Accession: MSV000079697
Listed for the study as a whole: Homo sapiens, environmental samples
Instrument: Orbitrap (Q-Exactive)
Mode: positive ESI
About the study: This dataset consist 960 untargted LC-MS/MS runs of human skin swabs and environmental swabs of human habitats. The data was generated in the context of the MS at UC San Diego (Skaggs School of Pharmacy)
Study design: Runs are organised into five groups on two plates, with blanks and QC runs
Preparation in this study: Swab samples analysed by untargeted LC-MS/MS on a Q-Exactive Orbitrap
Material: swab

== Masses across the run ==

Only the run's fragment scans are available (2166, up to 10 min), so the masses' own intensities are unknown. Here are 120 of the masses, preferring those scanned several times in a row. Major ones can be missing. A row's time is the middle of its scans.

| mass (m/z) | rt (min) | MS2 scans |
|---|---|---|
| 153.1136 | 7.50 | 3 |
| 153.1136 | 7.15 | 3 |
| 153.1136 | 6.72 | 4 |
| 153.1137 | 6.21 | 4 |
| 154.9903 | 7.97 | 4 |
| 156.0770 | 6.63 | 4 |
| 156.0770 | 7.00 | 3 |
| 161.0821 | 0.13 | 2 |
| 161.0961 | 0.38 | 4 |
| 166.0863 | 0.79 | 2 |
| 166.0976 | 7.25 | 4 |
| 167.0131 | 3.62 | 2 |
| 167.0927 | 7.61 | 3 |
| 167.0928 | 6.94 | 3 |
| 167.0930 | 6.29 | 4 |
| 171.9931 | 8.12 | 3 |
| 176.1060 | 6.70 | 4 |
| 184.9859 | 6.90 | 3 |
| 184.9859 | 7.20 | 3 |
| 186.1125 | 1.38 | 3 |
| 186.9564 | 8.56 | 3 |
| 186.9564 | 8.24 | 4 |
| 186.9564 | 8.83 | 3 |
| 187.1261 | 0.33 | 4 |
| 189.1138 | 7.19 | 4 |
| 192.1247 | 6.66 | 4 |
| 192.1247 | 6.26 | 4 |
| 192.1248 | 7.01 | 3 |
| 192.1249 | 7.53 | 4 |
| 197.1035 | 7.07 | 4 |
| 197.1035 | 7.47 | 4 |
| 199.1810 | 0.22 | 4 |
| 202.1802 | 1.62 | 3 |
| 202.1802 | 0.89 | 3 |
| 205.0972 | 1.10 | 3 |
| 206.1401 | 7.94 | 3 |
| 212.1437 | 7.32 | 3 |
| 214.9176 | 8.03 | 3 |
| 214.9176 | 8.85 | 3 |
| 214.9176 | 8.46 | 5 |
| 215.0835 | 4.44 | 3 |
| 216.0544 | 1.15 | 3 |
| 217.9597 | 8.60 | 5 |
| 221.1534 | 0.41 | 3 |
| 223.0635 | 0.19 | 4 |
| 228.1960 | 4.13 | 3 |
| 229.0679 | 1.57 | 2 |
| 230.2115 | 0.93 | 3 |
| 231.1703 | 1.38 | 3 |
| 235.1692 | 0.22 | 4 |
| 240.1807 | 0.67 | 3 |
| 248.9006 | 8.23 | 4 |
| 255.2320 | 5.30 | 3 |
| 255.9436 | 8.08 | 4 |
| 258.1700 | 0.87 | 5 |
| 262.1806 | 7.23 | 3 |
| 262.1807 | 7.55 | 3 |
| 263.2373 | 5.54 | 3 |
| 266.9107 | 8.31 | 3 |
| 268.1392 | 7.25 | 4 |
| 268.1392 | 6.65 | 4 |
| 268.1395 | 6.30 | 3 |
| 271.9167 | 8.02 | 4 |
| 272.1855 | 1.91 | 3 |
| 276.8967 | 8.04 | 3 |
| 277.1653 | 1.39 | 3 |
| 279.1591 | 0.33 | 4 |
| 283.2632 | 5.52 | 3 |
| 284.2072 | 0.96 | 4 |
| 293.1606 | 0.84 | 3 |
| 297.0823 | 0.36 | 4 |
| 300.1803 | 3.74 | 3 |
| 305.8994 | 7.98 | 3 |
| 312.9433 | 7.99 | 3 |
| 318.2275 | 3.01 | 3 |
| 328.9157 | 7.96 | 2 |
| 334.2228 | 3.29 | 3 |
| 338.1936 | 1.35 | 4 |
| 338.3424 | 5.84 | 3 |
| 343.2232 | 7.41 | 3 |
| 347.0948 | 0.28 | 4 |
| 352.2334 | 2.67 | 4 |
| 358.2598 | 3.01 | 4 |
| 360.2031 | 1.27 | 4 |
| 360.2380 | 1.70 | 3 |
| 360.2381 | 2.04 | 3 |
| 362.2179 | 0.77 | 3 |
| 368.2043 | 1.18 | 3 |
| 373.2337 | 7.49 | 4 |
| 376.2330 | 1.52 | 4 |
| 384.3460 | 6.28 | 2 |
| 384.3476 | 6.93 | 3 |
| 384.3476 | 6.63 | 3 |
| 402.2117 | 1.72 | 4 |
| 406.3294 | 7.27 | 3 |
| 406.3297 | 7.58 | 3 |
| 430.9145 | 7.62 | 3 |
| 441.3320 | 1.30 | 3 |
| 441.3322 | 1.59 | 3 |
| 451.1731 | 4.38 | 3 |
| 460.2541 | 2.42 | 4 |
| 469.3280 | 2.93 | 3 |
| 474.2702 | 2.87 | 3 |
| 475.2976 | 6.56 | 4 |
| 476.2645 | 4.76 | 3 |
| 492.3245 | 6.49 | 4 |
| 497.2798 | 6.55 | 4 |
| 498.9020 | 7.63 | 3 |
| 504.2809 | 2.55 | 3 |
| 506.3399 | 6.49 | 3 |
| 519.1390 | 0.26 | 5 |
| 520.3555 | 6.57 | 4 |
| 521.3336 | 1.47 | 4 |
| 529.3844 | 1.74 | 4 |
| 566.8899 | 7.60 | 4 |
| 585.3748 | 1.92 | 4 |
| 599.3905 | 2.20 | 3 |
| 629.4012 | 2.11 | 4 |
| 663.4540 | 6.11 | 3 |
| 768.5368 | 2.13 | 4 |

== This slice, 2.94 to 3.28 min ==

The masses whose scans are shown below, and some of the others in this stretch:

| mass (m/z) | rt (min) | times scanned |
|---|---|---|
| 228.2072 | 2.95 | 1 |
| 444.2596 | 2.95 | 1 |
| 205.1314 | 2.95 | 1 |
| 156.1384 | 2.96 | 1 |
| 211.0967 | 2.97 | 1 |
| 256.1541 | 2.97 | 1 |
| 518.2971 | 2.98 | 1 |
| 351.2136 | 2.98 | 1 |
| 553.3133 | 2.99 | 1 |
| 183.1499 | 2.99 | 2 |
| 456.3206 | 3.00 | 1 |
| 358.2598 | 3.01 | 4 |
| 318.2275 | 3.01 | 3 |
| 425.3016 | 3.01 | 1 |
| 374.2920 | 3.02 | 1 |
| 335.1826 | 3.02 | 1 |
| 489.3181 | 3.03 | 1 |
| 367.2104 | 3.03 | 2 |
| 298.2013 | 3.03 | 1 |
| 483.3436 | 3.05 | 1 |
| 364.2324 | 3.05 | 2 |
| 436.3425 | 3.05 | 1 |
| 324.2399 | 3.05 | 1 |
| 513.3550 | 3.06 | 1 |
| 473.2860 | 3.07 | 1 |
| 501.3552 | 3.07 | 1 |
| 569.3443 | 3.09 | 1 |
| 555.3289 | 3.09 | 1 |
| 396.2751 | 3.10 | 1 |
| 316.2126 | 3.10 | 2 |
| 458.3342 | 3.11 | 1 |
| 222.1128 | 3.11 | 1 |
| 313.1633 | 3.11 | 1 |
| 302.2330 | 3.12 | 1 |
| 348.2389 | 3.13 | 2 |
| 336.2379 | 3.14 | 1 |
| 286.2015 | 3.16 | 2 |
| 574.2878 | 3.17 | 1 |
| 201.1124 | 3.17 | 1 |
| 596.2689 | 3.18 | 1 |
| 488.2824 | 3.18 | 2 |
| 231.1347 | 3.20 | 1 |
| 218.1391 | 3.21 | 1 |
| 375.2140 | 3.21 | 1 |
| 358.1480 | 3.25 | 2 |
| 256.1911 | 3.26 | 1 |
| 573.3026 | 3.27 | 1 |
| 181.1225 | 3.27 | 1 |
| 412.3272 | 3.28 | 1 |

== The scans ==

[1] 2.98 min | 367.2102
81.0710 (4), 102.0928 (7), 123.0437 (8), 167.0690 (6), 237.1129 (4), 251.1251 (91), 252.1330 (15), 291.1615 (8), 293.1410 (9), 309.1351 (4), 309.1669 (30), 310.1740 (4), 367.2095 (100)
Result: Ion C18H32NaO6+, likely [M+Na]+ of C18H32O6; structure open. (p = 0.84).
Peak formulas, by exact mass: 367.2095 C18H32NaO6+ precursor; 309.1669 C15H26NaO5+; 251.1251 C12H20NaO4+; 167.0690 C7H12NaO3+; 123.0437 C7H7O2+; 81.0710 C6H9+

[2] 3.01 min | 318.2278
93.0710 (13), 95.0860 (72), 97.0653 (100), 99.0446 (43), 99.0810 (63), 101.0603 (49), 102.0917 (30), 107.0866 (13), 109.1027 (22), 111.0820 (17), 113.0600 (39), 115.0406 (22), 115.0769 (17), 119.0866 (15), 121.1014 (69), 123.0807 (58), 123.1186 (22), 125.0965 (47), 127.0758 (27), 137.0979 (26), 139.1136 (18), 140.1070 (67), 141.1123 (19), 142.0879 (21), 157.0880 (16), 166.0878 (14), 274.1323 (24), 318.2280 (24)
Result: Ion C16H32NO5+, likely [M+H]+ of C16H31NO5; structure open. (p = 0.91). Class: Carboxylic acids and derivatives. This scan alone may not settle the call.
Peak formulas, by exact mass: 318.2280 C16H32NO5+ precursor; 157.0880 C11H11N+•; 140.1070 C8H14NO+; 127.0758 C7H11O2+; 125.0965 C8H13O+; 123.0807 C8H11O+; 121.1014 C9H13+; 119.0866 C9H11+; 113.0600 C6H9O2+; 107.0866 C8H11+; 102.0917 C5H12NO+; 101.0603 C5H9O2+; 99.0810 C6H11O+; 99.0446 C5H7O2+; 97.0653 C6H9O+; 95.0860 C7H11+; 93.0710 C7H9+

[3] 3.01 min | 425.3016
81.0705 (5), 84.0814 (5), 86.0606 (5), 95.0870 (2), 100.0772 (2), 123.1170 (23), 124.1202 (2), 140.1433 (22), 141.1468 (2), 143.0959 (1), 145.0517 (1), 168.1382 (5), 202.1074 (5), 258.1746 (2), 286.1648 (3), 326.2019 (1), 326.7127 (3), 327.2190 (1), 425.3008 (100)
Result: Tentative composition C23H41N2O5+. (p = 0.58).
Peak formulas, by exact mass: 425.3008 C23H41N2O5+ precursor; 286.1648 C14H24NO5+; 202.1074 C9H16NO4+; 168.1382 C10H18NO+; 140.1433 C9H18N+; 86.0606 C4H8NO+; 84.0814 C5H10N+; 81.0705 C6H9+
Chance of each structure for C23H40N2O5 [M+H]+: CC1(C)CC(OC(=O)C(CC=O)C(=O)OC2CC(C)(C)NC(C)(C)C2)CC(C)(C)N1: 14%; CC(=O)C(C(=O)OC1CC(C)(C)NC(C)(C)C1)C(=O)OC1CC(C)(C)NC(C)(C)C1: 14%; something else: 72%

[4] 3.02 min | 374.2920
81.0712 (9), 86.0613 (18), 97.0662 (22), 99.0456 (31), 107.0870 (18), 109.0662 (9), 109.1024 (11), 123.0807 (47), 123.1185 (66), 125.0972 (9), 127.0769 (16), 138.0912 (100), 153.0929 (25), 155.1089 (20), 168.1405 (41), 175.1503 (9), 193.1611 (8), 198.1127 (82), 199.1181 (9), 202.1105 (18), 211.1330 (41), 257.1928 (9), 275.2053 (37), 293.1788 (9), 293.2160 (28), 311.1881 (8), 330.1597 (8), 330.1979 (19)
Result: Fragments with one fitting formula: 138.0912 C8H12NO+, 123.0807 C8H11O+. Formula: undetermined. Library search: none.

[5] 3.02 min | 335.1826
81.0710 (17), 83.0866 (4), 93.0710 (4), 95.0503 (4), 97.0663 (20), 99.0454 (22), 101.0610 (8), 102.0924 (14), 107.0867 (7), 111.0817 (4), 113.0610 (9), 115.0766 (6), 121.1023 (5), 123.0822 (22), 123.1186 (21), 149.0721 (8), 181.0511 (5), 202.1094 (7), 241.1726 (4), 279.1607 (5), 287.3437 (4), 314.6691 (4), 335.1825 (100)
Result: Tentative composition C17H28NaO5+. This scan alone may not settle the call.

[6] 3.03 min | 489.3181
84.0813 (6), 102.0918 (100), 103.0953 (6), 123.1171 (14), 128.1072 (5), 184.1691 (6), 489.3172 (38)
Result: Fragments with one fitting formula: 102.0918 C5H12NO+, 84.0813 C5H10N+. Tentative formulas, best first: C24H45N2O8+, score 0.38. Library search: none.

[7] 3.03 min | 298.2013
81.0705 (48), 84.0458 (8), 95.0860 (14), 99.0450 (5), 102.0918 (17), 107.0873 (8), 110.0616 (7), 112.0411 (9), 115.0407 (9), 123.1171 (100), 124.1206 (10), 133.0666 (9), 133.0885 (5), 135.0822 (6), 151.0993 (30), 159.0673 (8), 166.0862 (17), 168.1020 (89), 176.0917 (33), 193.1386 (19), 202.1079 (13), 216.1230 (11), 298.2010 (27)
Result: Composition C16H28NO4+; not identified further. (p = 0.98).
Peak formulas, by exact mass: 298.2010 C16H28NO4+ precursor; 216.1230 C10H18NO4+; 202.1079 C9H16NO4+; 176.0917 C7H14NO4+; 168.1020 C9H14NO2+; 166.0862 C9H12NO2+; 151.0993 C9H13NO+•; 102.0918 C5H12NO+; 99.0450 C5H7O2+; 95.0860 C7H11+; 81.0705 C6H9+

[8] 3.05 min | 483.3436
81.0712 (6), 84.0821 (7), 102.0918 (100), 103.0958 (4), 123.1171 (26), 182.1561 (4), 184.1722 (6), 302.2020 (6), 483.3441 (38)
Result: Fragments with one fitting formula: 102.0918 C5H12NO+. Tentative formulas, best first: C26H47N2O6+, score 0.12. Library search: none.

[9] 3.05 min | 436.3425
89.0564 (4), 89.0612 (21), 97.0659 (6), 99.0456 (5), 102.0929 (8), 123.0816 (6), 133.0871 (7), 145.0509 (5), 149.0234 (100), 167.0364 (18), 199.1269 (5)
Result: Composition C26H46NO4+; not identified further. This scan alone may not settle the call. (p = 0.92).
Peak formulas, by exact mass: 149.0234 C8H5O3+; 123.0816 C8H11O+; 97.0659 C6H9O+
Chance of each structure for C26H42O4 [M+NH4]+: Dinonyl phthalate, CCCCCCCCCOC(=O)c1ccccc1C(=O)OCCCCCCCCC: 23%; 2-octadecoxycarbonylbenzoic acid, CCCCCCCCCCCCCCCCCCOC(=O)c1ccccc1C(=O)O: 6%; 2-(16-methylheptadecan-7-yloxycarbonyl)benzoic acid, CCCCCCC(CCCCCCCCC(C)C)OC(=O)c1ccccc1C(=O)O: 5%; Octyl decyl phthalate, CCCCCCCCCCOC(=O)c1ccccc1C(=O)OCCCCCCCC: 4%; 2-(11-methylheptadecoxycarbonyl)benzoic acid, CCCCCCC(C)CCCCCCCCCCOC(=O)c1ccccc1C(=O)O: 3%; something else: 59%

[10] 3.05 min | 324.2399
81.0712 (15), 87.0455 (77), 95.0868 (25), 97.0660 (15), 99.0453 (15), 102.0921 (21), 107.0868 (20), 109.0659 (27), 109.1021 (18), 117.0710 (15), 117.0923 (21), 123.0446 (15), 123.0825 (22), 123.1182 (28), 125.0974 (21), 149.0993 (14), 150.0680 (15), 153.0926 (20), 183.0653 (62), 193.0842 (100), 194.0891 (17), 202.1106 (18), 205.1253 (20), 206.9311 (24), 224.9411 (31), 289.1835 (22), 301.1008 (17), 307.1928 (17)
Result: Fragments with one fitting formula: 123.0446 C7H7O2+, 102.0921 C5H12NO+. Formula: undetermined. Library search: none.

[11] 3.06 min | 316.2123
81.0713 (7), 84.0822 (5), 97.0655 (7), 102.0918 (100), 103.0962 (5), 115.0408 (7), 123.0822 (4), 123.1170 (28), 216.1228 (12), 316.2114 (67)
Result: Tentative composition C16H30NO5+. This scan alone may not settle the call. (p = 0.86).
Peak formulas, by exact mass: 316.2114 C16H30NO5+ precursor; 216.1228 C10H18NO4+; 102.0918 C5H12NO+; 97.0655 C6H9O+

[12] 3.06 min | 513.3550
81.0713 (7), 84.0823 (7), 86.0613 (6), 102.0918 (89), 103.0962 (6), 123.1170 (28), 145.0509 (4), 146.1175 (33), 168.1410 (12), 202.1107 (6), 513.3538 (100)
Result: Fragments with one fitting formula: 102.0918 C5H12NO+. Formula: undetermined. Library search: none.

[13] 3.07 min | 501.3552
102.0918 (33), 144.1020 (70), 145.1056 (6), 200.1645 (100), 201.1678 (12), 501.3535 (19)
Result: Fragments with one fitting formula: 144.1020 C7H14NO2+, 102.0918 C5H12NO+. Formula: undetermined. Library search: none.

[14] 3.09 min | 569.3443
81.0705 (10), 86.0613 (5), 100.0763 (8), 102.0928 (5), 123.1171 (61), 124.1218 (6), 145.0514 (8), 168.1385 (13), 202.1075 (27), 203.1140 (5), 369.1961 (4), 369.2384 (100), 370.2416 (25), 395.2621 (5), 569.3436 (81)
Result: Fragments with one fitting formula: 168.1385 C10H18NO+, 145.0514 C7H5N4+, 100.0763 C5H10NO+, 81.0705 C6H9+. Formula: undetermined. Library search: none.

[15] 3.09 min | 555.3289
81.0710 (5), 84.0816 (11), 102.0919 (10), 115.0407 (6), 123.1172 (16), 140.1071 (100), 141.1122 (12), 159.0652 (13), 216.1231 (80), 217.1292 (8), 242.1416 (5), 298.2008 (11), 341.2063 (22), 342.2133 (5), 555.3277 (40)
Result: Fragments with one fitting formula: 140.1071 C8H14NO+, 102.0919 C5H12NO+, 84.0816 C5H10N+. Formula: undetermined. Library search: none.

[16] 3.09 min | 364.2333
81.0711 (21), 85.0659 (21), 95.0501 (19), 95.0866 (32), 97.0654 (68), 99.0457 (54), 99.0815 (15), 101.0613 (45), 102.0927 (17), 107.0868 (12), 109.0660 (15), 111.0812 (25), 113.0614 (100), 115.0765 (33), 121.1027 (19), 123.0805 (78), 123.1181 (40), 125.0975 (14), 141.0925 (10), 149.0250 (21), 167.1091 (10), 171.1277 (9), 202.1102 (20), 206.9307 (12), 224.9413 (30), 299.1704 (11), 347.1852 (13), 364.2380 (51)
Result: Fragments with one fitting formula: 123.0805 C8H11O+, 111.0812 C7H11O+, 97.0654 C6H9O+. Formula: undetermined. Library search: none.

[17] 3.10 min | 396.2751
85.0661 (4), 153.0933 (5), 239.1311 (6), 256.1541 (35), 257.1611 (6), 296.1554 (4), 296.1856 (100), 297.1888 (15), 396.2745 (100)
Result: Tentative formulas, best first: C22H38NO5+, score 0.25. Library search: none.

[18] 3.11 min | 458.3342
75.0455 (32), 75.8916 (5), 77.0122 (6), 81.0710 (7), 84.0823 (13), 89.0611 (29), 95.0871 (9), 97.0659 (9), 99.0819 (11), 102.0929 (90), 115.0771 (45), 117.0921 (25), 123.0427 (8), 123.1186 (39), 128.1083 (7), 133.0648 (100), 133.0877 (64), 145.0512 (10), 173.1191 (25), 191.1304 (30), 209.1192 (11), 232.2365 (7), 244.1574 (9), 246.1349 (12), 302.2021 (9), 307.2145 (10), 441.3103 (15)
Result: Composition C21H48NO9+; not identified further. This scan alone may not settle the call.

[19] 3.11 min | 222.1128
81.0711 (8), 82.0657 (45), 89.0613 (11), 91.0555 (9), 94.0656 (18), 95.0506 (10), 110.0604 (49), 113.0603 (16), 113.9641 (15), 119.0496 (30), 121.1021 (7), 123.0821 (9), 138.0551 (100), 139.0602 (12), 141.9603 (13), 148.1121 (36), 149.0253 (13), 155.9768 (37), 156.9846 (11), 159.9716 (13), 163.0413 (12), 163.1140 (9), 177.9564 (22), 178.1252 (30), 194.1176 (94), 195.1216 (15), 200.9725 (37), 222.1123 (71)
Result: Composition C12H16NO3+; not identified further. This scan alone may not settle the call. (p = 0.97).
Peak formulas, by exact mass: 222.1123 C12H16NO3+ precursor; 194.1176 C11H16NO2+; 148.1121 C10H14N+; 138.0551 C7H8NO2+; 121.1021 C9H13+; 119.0496 C8H7O+; 113.0603 C6H9O2+; 110.0604 C6H8NO+; 94.0656 C6H8N+; 82.0657 C5H8N+; 81.0711 C6H9+

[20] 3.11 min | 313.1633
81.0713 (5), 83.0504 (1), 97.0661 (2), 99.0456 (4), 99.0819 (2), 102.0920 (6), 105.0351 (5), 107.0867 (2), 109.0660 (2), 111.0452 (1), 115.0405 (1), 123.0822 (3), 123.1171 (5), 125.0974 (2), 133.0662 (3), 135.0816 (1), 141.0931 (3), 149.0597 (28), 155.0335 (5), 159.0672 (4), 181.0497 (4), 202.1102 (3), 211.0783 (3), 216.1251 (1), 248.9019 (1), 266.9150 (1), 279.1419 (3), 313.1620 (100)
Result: Fragments with one fitting formula: 159.0672 C8H7N4+, 102.0920 C5H12NO+. Formula: undetermined. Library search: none.

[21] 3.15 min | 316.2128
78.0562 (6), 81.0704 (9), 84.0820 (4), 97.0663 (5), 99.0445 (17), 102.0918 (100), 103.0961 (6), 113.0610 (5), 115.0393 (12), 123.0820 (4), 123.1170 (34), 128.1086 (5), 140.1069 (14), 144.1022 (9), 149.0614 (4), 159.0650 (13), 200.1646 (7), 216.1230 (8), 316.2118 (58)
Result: Tentative composition C16H30NO5+. This scan alone may not settle the call. (p = 0.89).
Peak formulas, by exact mass: 316.2118 C16H30NO5+ precursor; 216.1230 C10H18NO4+; 200.1646 C11H22NO2+; 159.0650 C7H11O4+; 144.1022 C7H14NO2+; 140.1069 C8H14NO+; 115.0393 C5H7O3+; 102.0918 C5H12NO+; 99.0445 C5H7O2+; 81.0704 C6H9+

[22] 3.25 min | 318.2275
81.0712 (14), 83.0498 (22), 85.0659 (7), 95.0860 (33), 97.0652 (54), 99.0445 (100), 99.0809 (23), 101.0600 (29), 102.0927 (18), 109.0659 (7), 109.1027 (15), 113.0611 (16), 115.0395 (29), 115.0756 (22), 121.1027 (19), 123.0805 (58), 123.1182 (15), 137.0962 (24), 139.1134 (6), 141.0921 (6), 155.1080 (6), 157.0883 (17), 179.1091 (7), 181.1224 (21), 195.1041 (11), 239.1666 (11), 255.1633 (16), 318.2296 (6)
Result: Ion C16H32NO5+, likely [M+H]+ of C16H31NO5; structure open. (p = 0.91). Class: Carboxylic acids and derivatives. This scan alone may not settle the call.
Peak formulas, by exact mass: 318.2296 C16H32NO5+ precursor; 157.0883 C11H11N+•; 141.0921 C8H13O2+; 137.0962 C9H13O+; 123.0805 C8H11O+; 115.0756 C6H11O2+; 115.0395 C5H7O3+; 109.0659 C7H9O+; 101.0600 C5H9O2+; 99.0809 C6H11O+; 99.0445 C5H7O2+; 97.0652 C6H9O+; 95.0860 C7H11+; 85.0659 C5H9O+; 83.0498 C5H7O+

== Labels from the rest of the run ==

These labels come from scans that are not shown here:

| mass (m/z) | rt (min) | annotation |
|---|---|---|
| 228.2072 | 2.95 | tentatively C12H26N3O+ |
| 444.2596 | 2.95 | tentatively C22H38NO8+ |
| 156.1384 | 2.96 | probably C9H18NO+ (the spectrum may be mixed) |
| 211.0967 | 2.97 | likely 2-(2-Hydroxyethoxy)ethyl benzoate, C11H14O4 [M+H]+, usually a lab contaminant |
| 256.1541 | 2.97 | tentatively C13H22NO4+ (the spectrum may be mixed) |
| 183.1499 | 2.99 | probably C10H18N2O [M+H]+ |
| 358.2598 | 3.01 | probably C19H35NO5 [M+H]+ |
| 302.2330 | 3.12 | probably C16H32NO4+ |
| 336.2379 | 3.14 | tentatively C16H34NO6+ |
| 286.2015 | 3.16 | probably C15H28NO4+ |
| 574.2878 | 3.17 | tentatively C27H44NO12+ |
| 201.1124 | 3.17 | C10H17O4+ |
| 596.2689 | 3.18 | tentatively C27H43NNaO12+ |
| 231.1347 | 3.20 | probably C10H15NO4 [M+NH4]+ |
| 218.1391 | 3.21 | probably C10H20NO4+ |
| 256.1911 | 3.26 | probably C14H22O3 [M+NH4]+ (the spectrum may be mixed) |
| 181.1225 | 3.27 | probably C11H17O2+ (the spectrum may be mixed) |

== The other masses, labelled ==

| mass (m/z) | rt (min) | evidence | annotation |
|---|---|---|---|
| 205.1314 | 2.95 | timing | probably [M+Na]+ of the molecule that gives 183.1499 (C10H18N2O) |
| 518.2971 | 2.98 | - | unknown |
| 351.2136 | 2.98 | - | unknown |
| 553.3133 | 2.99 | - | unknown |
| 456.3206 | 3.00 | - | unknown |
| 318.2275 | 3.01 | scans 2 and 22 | probably C16H31NO5 [M+H]+ |
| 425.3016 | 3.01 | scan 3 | tentatively C23H41N2O5+ |
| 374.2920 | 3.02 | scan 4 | unknown |
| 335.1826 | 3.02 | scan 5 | tentatively C17H28NaO5+ |
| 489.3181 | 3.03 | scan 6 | unknown |
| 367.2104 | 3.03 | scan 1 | probably C18H32O6 [M+Na]+ |
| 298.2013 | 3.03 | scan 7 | C16H28NO4+ |
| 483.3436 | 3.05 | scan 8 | unknown |
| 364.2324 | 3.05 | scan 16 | unknown |
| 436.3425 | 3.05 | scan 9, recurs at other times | probably C26H46NO4+ (perhaps background, or a peak's tail) |
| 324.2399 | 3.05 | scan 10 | unknown |
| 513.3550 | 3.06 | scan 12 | unknown |
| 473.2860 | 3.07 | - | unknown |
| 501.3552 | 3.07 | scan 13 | unknown |
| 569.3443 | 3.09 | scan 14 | unknown |
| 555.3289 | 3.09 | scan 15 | unknown |
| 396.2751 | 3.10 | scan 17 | unknown |
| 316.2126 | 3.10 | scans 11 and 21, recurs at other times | tentatively C16H30NO5+ (perhaps background, or a peak's tail) |
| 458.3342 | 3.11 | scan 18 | probably C21H48NO9+ |
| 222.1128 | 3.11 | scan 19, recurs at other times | probably C12H16NO3+ (perhaps background, or a peak's tail) |
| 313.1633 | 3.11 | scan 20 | unknown |
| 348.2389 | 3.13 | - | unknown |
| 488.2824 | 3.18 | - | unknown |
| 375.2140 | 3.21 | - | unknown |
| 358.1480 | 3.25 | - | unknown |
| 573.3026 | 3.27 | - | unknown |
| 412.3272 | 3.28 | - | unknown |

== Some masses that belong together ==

- At 2.99 min, 2 masses probably come from one molecule, C10H18N2O: 183.1499 [M+H]+ and 205.1314 [M+Na]+.